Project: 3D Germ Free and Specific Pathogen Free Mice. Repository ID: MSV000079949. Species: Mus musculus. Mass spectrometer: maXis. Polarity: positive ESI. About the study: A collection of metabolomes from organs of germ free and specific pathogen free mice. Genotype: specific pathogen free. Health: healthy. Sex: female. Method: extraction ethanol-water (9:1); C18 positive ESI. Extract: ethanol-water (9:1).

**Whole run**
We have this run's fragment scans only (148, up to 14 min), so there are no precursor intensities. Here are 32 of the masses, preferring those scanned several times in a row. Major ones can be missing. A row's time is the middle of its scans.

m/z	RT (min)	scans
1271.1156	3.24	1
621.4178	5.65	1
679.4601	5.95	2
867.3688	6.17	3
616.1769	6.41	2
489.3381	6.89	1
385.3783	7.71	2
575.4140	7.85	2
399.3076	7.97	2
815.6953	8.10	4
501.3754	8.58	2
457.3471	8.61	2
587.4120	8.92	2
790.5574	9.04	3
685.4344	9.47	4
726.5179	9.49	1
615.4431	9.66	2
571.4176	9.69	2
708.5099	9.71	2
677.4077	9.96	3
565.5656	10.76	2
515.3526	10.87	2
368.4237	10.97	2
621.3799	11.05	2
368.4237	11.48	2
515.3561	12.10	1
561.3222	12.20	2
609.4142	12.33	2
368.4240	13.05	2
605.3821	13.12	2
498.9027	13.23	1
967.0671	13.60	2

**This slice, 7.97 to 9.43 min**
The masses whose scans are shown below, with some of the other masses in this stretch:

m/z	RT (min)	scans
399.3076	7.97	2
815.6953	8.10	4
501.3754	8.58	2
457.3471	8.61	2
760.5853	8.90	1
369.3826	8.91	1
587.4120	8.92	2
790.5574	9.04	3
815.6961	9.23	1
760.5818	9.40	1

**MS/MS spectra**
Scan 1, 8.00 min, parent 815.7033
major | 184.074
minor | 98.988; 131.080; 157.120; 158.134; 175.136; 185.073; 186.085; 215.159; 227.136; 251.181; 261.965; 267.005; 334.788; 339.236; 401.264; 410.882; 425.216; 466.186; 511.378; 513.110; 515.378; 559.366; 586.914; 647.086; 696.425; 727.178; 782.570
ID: Lipid: SM 42:1;O2 (C47H95N2O6P, [M+H]+).
Peak assignments: 184.074: C5H15NO4P+; 251.181: C19H23+

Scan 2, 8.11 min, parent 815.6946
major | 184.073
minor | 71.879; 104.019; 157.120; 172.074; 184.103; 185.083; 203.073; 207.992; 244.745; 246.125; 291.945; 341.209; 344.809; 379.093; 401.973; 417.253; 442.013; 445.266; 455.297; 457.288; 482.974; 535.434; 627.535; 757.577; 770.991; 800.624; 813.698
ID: [M+H]+ of SM 42:1;O2, C47H95N2O6P (rule-based lipid annotation).
Peak assignments: 172.074: C4H15NO4P+; 184.073: C5H15NO4P+; 246.125: C11H21NO3P+

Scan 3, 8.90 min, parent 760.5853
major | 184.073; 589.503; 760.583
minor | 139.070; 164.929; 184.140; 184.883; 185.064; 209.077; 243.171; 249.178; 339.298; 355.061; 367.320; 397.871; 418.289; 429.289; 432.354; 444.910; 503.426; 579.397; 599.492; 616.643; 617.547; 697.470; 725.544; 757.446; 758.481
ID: Lipid: PC 34:1 (C42H82NO8P, [M+H]+).
Peak assignments: 184.073: C5H15NO4P+; 367.320: C23H43O3+; 617.547: C40H73O4+; 725.544: C42H78O7P+ (H2O + NH3 lost); 760.583: C42H83NO8P+ precursor

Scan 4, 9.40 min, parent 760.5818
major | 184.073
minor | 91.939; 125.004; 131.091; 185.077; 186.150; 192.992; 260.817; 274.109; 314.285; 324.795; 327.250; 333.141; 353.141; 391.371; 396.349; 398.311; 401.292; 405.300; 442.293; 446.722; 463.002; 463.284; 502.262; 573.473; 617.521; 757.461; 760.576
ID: phosphatidylcholine; PC 34:1; C42H82NO8P; [M+H]+.
Peak assignments: 184.073: C5H15NO4P+; 186.150: C10H20NO2+; 314.285: C22H36N+; 396.349: C24H46NO3+; 405.300: C25H41O4+; 442.293: C20H45NO7P+; 463.284: C23H44O7P+; 760.576: C42H83NO8P+ precursor

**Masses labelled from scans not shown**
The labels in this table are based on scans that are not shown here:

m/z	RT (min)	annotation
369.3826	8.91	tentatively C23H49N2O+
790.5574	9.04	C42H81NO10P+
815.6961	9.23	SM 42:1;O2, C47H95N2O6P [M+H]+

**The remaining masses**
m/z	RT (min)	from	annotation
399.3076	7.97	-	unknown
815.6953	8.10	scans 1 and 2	SM 42:1;O2, C47H95N2O6P [M+H]+
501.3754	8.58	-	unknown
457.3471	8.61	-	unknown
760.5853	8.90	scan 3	PC 34:1, C42H82NO8P [M+H]+
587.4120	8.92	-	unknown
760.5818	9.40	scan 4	PC 34:1, C42H82NO8P [M+H]+